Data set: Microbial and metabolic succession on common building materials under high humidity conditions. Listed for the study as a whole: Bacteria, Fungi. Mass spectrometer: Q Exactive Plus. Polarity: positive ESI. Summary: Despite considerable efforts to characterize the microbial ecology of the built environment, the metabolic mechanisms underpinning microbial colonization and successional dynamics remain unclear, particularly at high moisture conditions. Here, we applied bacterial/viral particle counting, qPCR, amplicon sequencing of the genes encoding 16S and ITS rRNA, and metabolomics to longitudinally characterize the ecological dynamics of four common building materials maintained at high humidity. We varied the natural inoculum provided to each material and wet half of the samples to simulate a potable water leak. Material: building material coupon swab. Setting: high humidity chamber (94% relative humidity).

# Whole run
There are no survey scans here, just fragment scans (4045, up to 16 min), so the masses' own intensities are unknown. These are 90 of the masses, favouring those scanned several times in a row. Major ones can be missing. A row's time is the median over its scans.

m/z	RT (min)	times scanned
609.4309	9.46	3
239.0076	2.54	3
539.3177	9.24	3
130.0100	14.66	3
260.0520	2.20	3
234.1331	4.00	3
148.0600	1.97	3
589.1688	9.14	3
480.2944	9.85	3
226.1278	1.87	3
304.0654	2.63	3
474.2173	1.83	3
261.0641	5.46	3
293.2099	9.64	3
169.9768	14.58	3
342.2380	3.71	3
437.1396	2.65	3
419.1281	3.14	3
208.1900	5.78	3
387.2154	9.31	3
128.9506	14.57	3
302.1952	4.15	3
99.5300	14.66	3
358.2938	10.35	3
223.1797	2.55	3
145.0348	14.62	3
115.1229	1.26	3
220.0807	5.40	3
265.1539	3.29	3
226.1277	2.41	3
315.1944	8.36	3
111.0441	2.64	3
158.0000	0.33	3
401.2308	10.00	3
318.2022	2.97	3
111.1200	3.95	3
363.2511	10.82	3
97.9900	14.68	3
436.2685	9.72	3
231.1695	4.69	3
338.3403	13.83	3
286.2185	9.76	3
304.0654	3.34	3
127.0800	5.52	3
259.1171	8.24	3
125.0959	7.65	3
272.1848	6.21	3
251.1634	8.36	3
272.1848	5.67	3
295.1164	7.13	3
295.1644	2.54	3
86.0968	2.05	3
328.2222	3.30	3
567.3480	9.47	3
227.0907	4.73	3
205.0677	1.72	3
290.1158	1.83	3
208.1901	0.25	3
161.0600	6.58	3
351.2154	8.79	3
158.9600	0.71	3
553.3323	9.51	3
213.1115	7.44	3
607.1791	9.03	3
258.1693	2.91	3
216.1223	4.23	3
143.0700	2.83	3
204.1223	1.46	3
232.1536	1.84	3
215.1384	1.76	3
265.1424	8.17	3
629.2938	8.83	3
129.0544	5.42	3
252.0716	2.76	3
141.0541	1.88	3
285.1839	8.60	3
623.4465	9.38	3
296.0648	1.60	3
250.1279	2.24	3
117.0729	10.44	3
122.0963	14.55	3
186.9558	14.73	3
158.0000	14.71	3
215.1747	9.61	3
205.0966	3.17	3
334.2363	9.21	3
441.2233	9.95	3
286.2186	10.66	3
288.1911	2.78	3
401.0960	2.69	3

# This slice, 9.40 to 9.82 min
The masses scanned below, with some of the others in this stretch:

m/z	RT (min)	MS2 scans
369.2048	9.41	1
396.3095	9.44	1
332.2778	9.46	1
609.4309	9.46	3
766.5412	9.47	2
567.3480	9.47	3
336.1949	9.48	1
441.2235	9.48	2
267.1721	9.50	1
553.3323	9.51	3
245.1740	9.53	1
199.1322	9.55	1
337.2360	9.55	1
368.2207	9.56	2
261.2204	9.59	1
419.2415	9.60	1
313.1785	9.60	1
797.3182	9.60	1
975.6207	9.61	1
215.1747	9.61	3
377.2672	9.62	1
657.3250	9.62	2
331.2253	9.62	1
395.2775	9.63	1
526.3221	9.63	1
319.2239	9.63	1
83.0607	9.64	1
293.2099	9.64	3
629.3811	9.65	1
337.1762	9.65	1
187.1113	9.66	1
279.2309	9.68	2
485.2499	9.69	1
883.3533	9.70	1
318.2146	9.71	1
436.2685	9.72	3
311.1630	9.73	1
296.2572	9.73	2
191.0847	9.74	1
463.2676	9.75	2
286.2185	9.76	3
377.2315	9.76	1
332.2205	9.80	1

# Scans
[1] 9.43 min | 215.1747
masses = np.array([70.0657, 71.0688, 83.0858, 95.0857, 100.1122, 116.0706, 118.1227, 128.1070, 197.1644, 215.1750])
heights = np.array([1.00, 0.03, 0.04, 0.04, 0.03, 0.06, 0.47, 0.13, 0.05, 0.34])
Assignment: The ion is C11H23N2O2+. Likely class: Carboxylic acids and derivatives.
Fragment ions: 70.0657: C4H8N+ loss of C7H15NO2 | 83.0858: C6H11+ loss of C5H12N2O2 | 116.0706: C5H10NO2+ loss of C6H13N | 118.1227: C6H16NO+ loss of C5H7NO | 128.1070: C7H14NO+ loss of C4H9NO | 197.1644: C11H21N2O+ loss of H2O | 215.1750: C11H23N2O2+ precursor

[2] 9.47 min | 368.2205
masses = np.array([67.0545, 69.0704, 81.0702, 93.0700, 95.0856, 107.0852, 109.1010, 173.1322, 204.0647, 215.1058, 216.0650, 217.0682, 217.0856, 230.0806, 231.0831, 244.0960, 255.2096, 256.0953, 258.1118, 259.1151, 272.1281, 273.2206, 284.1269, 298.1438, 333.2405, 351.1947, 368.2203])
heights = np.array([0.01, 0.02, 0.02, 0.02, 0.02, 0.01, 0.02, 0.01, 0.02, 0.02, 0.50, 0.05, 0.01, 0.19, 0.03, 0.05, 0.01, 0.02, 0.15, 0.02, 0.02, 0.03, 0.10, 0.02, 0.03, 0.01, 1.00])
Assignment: The ion is C23H30NO3+.
Fragment ions: 69.0704: C5H9+ | 95.0856: C7H11+ | 216.0650: C12H10NO3+ loss of C11H20 | 230.0806: C13H12NO3+ loss of C10H18 | 244.0960: C14H14NO3+ loss of C9H16 | 258.1118: C15H16NO3+ loss of C8H14 | 284.1269: C17H18NO3+ loss of C6H12 | 298.1438: C18H20NO3+ loss of C5H10 | 368.2203: C23H30NO3+ precursor

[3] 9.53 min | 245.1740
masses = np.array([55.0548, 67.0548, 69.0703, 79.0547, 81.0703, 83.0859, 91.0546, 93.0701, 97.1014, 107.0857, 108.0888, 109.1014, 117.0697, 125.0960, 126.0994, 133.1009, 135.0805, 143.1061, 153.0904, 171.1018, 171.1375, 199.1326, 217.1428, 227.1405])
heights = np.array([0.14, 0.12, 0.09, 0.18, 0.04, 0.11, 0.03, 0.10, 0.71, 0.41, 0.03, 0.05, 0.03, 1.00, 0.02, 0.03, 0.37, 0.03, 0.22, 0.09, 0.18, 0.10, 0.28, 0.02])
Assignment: Putatively Diethyl azelate (C13H24O4, [M+H]+): CCOC(=O)CCCCCCCC(=O)OCC Stereochemistry is not determined. Class: Fatty Acyls.
Fragment ions: 81.0703: C6H9+ loss of C7H16O4 | 83.0859: C6H11+ loss of C7H14O4 | 93.0701: C7H9+ | 97.1014: C7H13+ loss of C6H12O4 | 107.0857: C8H11+ | 109.1014: C8H13+ loss of C5H12O4 | 117.0697: C9H9+ | 125.0960: C8H13O+ loss of C5H12O3 | 143.1061: C8H15O2+ (*CCCCCC(=O)OCC) | 171.1018: C9H15O3+ loss of C4H10O | 171.1375: C10H19O2+ (*CCCCCCCC(=O)OCC) | 199.1326: C11H19O3+ loss of C2H6O | 217.1428: C11H21O4+ loss of C2H4

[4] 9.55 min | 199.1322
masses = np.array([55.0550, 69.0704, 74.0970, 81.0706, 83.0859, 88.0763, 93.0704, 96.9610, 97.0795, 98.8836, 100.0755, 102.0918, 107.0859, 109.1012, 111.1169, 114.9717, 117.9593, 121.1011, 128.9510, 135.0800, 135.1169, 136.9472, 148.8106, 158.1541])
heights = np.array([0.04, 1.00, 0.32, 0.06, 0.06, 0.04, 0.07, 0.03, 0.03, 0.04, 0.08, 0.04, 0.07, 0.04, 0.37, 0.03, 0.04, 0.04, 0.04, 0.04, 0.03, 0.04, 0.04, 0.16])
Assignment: The ion is C11H19O3+.
Fragment ions: 69.0704: C5H9+ loss of C6H10O3 | 81.0706: C6H9+ loss of C5H10O3 | 83.0859: C6H11+ loss of C5H8O3 | 93.0704: C7H9+ loss of C4H10O3 | 107.0859: C8H11+ loss of C3H8O3 | 109.1012: C8H13+ loss of C3H6O3 | 111.1169: C8H15+ loss of C3H4O3 | 121.1011: C9H13+ loss of C2H6O3

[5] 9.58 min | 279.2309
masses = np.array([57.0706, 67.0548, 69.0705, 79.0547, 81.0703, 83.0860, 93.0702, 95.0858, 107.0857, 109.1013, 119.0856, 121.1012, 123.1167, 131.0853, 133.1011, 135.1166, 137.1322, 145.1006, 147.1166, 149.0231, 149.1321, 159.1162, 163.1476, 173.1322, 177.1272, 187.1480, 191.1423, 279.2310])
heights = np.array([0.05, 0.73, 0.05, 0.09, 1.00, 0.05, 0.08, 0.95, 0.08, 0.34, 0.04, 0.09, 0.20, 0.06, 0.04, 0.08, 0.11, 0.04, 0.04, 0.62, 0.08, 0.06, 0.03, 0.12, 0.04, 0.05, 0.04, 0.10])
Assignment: The ion is C18H31O2+. Likely class: Fatty Acyls.
Fragment ions: 57.0706: C4H9+ | 67.0548: C5H7+ | 69.0705: C5H9+ | 79.0547: C6H7+ | 81.0703: C6H9+ loss of C12H22O2 | 83.0860: C6H11+ loss of C12H20O2 | 93.0702: C7H9+ loss of C11H22O2 | 95.0858: C7H11+ loss of C11H20O2 | 107.0857: C8H11+ loss of C10H20O2 | 109.1013: C8H13+ loss of C10H18O2 | 119.0856: C9H11+ loss of C9H20O2 | 121.1012: C9H13+ loss of C9H18O2 | 123.1167: C9H15+ loss of C9H16O2 | 131.0853: C10H11+ | 135.1166: C10H15+ loss of C8H16O2 | 137.1322: C10H17+ loss of C8H14O2 | 145.1006: C11H13+ | 149.1321: C11H17+ loss of C7H14O2 | 279.2310: C18H31O2+ precursor

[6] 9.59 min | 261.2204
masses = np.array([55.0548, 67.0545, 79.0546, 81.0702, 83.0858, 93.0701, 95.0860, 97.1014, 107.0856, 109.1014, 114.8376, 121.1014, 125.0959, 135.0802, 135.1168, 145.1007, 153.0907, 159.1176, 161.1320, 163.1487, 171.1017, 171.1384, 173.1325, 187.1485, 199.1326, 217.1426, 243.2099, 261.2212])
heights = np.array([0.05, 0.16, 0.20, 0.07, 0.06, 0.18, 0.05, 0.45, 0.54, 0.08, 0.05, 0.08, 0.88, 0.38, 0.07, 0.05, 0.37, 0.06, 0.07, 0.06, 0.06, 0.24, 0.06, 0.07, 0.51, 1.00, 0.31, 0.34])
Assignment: Ion formula probably C18H29O+.
Fragment ions: 55.0548: C4H7+ | 67.0545: C5H7+ loss of C13H22O | 79.0546: C6H7+ loss of C12H22O | 81.0702: C6H9+ loss of C12H20O | 83.0858: C6H11+ loss of C12H18O | 93.0701: C7H9+ loss of C11H20O | 95.0860: C7H11+ loss of C11H18O | 97.1014: C7H13+ loss of C11H16O | 107.0856: C8H11+ loss of C10H18O | 109.1014: C8H13+ loss of C10H16O | 121.1014: C9H13+ loss of C9H16O | 125.0959: C8H13O+ loss of C10H16 | 135.0802: C9H11O+ loss of C9H18 | 135.1168: C10H15+ loss of C8H14O | 145.1007: C11H13+ loss of C7H16O | 159.1176: C12H15+ loss of C6H14O | 161.1320: C12H17+ loss of C6H12O | 163.1487: C12H19+ loss of C6H10O | 173.1325: C13H17+ loss of C5H12O | 187.1485: C14H19+ loss of C4H10O | 243.2099: C18H27+ loss of H2O | 261.2212: C18H29O+ precursor

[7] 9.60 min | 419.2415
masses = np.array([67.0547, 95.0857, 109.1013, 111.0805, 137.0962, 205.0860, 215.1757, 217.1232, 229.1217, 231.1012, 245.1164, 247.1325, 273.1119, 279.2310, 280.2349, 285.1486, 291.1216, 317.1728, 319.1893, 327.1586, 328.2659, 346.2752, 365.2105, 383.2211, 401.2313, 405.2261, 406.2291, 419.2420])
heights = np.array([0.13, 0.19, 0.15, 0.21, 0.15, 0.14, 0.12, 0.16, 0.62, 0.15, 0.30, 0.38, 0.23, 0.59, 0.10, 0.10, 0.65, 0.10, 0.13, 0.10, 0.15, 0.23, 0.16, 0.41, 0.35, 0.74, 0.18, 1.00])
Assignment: The ion is C24H35O6+.
Fragment ions: 67.0547: C5H7+ | 95.0857: C7H11+ | 109.1013: C8H13+ | 111.0805: C7H11O+ | 137.0962: C9H13O+ | 205.0860: C12H13O3+ | 217.1232: C14H17O2+ | 229.1217: C15H17O2+ loss of C9H18O4 | 231.1012: C14H15O3+ loss of C10H20O3 | 245.1164: C15H17O3+ loss of C9H18O3 | 247.1325: C15H19O3+ loss of C9H16O3 | 273.1119: C16H17O4+ loss of C8H18O2 | 279.2310: C18H31O2+ loss of C6H4O4 | 285.1486: C18H21O3+ loss of C6H14O3 | 291.1216: C16H19O5+ loss of C8H16O | 319.1893: C19H27O4+ loss of C5H8O2 | 365.2105: C24H29O3+ loss of 3 H2O | 383.2211: C24H31O4+ loss of 2 H2O | 401.2313: C24H33O5+ loss of H2O | 405.2261: C23H33O6+ loss of CH2 | 419.2420: C24H35O6+ precursor

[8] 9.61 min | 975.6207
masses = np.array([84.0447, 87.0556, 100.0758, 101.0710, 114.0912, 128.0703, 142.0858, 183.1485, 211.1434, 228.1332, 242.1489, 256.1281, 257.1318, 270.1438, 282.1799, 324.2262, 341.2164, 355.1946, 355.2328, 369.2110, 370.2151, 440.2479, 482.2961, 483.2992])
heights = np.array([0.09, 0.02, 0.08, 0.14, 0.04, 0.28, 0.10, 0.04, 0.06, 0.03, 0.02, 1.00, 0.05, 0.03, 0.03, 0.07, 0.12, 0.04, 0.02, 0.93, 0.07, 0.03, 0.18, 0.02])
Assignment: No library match. No formula scored well. Small ions: 101.0710 C4H9N2O+, 100.0758 C5H10NO+, 84.0447 C4H6NO+.

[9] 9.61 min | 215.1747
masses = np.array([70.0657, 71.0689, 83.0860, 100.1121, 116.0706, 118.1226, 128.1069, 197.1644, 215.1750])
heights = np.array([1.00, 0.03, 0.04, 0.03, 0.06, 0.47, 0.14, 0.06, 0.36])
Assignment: The ion is C11H23N2O2+. Likely class: Carboxylic acids and derivatives.
Fragment ions: 70.0657: C4H8N+ loss of C7H15NO2 | 116.0706: C5H10NO2+ loss of C6H13N | 118.1226: C6H16NO+ loss of C5H7NO | 128.1069: C7H14NO+ loss of C4H9NO | 197.1644: C11H21N2O+ loss of H2O | 215.1750: C11H23N2O2+ precursor

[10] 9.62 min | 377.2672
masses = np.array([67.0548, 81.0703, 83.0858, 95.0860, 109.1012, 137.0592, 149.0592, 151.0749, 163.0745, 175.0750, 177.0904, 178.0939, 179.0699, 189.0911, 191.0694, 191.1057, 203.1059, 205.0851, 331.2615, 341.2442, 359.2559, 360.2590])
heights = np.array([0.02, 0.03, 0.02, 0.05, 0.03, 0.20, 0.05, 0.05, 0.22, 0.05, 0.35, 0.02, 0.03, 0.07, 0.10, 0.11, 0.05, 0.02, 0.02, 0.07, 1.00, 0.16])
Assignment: Ion C23H37O4+, likely [M+H]+ of C23H36O4; structure open.

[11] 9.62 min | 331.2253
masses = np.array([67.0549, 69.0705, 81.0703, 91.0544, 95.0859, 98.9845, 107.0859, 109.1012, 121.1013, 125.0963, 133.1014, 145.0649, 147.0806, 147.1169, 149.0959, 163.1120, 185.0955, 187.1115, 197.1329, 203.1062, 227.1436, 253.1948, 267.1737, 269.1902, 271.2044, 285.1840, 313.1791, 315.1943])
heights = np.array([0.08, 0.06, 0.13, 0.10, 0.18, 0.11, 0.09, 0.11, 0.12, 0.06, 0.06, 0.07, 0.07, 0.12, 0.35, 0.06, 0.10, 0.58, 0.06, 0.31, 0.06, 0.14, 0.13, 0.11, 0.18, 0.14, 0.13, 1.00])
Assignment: Ion C21H31O3+, likely [M+H]+ of C21H30O3; structure open. Likely class: Prenol lipids.
Fragment ions: 67.0549: C5H7+ | 69.0705: C5H9+ | 81.0703: C6H9+ | 91.0544: C7H7+ | 95.0859: C7H11+ | 107.0859: C8H11+ | 109.1012: C8H13+ | 121.1013: C9H13+ | 125.0963: C8H13O+ | 133.1014: C10H13+ loss of C11H18O3 | 145.0649: C10H9O+ loss of C11H22O2 | 147.0806: C10H11O+ loss of C11H20O2 | 147.1169: C11H15+ loss of C10H16O3 | 149.0959: C10H13O+ loss of C11H18O2 | 163.1120: C11H15O+ loss of C10H16O2 | 185.0955: C13H13O+ loss of C8H18O2 | 187.1115: C13H15O+ loss of C8H16O2 | 197.1329: C15H17+ loss of C6H14O3 | 203.1062: C13H15O2+ loss of C8H16O | 227.1436: C16H19O+ loss of C5H12O2 | 253.1948: C19H25+ loss of C2H6O3 | 267.1737: C19H23O+ | 269.1902: C19H25O+ loss of C2H6O2 | 271.2044: C19H27O+ loss of C2H4O2 | 285.1840: C19H25O2+ loss of C2H6O | 315.1943: C20H27O3+ loss of CH4

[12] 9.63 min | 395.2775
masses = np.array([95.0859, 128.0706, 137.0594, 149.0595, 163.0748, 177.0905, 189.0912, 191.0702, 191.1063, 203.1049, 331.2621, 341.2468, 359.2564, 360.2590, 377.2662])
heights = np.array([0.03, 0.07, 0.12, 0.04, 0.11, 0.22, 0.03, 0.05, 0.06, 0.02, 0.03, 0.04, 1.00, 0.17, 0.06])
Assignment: Ion C23H39O5+, likely [M+H]+ of C23H38O5; structure open.

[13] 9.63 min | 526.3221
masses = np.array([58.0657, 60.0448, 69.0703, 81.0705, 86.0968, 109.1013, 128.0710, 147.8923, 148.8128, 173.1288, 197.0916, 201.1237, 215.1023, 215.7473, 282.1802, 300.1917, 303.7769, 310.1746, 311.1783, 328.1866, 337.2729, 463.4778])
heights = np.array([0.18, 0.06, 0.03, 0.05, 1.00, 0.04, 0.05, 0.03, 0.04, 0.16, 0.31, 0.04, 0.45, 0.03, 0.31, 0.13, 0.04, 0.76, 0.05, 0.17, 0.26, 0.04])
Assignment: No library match. Ranked ion formulas (unconfirmed): C25H44N5O7+ 0.10. Small ions: 173.1288 C8H17N2O2+, 86.0968 C5H12N+, 81.0705 C6H9+, 60.0448 C2H6NO+, 58.0657 C3H8N+. Commonly read as 86.0968 (leucine or isoleucine immonium), though other structures fit.

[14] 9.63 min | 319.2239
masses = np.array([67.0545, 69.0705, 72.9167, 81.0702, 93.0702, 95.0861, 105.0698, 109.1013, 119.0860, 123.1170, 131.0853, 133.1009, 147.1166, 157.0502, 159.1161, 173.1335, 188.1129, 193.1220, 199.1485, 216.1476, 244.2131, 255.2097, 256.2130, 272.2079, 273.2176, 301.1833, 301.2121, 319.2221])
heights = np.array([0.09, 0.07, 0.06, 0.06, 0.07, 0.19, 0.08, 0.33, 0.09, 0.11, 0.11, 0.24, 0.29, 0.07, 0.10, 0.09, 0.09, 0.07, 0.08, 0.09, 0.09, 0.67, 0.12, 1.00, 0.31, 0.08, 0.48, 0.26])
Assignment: Ion C20H31O3+, likely [M+H]+ of C20H30O3; structure open.
Fragment ions: 67.0545: C5H7+ | 69.0705: C5H9+ | 81.0702: C6H9+ | 93.0702: C7H9+ | 95.0861: C7H11+ | 105.0698: C8H9+ | 109.1013: C8H13+ | 119.0860: C9H11+ | 123.1170: C9H15+ loss of C11H16O3 | 131.0853: C10H11+ loss of C10H20O3 | 133.1009: C10H13+ loss of C10H18O3 | 147.1166: C11H15+ loss of C9H16O3 | 159.1161: C12H15+ loss of C8H16O3 | 173.1335: C13H17+ loss of C7H14O3 | 193.1220: C12H17O2+ loss of C8H14O | 199.1485: C15H19+ loss of C5H12O3 | 255.2097: C19H27+ loss of CH2O2 + H2O

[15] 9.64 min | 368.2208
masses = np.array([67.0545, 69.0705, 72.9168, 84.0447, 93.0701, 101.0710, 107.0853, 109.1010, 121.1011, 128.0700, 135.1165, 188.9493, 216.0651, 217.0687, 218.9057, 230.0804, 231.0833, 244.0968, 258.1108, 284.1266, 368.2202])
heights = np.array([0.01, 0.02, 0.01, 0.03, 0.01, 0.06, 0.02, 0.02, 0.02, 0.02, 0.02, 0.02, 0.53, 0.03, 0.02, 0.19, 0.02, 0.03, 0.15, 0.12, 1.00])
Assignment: The ion is C23H30NO3+.
Fragment ions: 84.0447: C4H6NO+ | 216.0651: C12H10NO3+ loss of C11H20 | 230.0804: C13H12NO3+ loss of C10H18 | 244.0968: C14H14NO3+ loss of C9H16 | 368.2202: C23H30NO3+ precursor

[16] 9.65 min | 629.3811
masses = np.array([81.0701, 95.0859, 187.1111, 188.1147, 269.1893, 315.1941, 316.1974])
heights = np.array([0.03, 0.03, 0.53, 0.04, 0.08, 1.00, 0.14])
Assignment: The ion is C40H53O6+. Likely class: Prenol lipids.
Fragment ions: 187.1111: C13H15O+ | 269.1893: C19H25O+ | 315.1941: C20H27O3+

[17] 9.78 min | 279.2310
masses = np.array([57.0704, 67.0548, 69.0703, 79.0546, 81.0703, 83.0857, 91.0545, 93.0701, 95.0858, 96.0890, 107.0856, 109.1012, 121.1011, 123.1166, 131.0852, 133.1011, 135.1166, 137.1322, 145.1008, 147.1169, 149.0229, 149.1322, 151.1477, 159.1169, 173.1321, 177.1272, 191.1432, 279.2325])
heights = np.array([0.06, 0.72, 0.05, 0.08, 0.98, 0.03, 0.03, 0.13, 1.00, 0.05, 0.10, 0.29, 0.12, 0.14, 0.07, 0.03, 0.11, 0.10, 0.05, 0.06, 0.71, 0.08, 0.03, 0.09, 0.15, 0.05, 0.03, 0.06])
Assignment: The ion is C18H31O2+. Likely class: Fatty Acyls.
Fragment ions: 57.0704: C4H9+ | 67.0548: C5H7+ | 69.0703: C5H9+ | 79.0546: C6H7+ | 81.0703: C6H9+ loss of C12H22O2 | 93.0701: C7H9+ loss of C11H22O2 | 95.0858: C7H11+ loss of C11H20O2 | 107.0856: C8H11+ loss of C10H20O2 | 109.1012: C8H13+ loss of C10H18O2 | 121.1011: C9H13+ loss of C9H18O2 | 123.1166: C9H15+ loss of C9H16O2 | 131.0852: C10H11+ | 135.1166: C10H15+ loss of C8H16O2 | 137.1322: C10H17+ loss of C8H14O2 | 145.1008: C11H13+ | 147.1169: C11H15+ loss of C7H16O2 | 149.1322: C11H17+ loss of C7H14O2 | 177.1272: C12H17O+ loss of C6H14O | 279.2325: C18H31O2+ precursor

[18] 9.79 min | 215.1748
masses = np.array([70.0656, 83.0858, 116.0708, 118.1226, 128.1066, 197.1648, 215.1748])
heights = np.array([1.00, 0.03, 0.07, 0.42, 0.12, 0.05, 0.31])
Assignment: The ion is C11H23N2O2+. Likely class: Carboxylic acids and derivatives.
Fragment ions: 70.0656: C4H8N+ loss of C7H15NO2 | 116.0708: C5H10NO2+ loss of C6H13N | 118.1226: C6H16NO+ loss of C5H7NO | 128.1066: C7H14NO+ loss of C4H9NO | 197.1648: C11H21N2O+ loss of H2O | 215.1748: C11H23N2O2+ precursor

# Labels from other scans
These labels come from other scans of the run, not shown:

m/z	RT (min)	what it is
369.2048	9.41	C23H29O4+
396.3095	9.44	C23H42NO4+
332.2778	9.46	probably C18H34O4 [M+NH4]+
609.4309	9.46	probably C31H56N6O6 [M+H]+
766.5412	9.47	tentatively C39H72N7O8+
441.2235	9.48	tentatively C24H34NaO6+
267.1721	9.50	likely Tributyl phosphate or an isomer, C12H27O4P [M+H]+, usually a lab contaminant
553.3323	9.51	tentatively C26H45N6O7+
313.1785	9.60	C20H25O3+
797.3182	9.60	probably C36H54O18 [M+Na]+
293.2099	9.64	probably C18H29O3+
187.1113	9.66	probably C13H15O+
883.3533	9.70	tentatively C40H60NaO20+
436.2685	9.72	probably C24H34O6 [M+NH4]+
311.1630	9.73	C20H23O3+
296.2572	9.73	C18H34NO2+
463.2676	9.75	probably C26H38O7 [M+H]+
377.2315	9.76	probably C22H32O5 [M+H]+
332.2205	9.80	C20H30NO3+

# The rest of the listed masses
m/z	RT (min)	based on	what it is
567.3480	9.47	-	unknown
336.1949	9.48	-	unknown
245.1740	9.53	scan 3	putatively Diethyl azelate, C13H24O4 [M+H]+, usually a lab contaminant
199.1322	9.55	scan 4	C11H19O3+
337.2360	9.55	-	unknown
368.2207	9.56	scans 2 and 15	C23H30NO3+
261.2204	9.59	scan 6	tentatively C18H29O+
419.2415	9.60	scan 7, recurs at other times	C24H35O6+ (perhaps background, or a peak's tail)
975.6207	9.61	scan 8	unknown
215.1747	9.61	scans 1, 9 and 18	C11H23N2O2+
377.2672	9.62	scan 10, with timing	probably [M+H-H2O]+ of the molecule that gives 395.2775 (C23H38O5)
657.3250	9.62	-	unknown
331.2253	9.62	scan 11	probably C21H30O3 [M+H]+
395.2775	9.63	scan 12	probably C23H38O5 [M+H]+
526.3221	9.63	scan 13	unknown
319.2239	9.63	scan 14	probably C20H30O3 [M+H]+
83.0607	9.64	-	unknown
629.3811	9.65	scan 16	C40H53O6+
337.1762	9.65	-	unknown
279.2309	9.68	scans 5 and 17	C18H31O2+
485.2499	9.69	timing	probably [M+Na]+ of the molecule that gives 463.2676 (C26H38O7)
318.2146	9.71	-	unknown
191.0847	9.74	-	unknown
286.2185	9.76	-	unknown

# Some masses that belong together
- At 9.63 min, 2 masses probably come from one molecule, C23H38O5: 395.2775 [M+H]+ and 377.2672 [M+H-H2O]+.
- At 9.75 min, 2 masses probably come from one molecule, C26H38O7: 463.2676 [M+H]+ and 485.2499 [M+Na]+.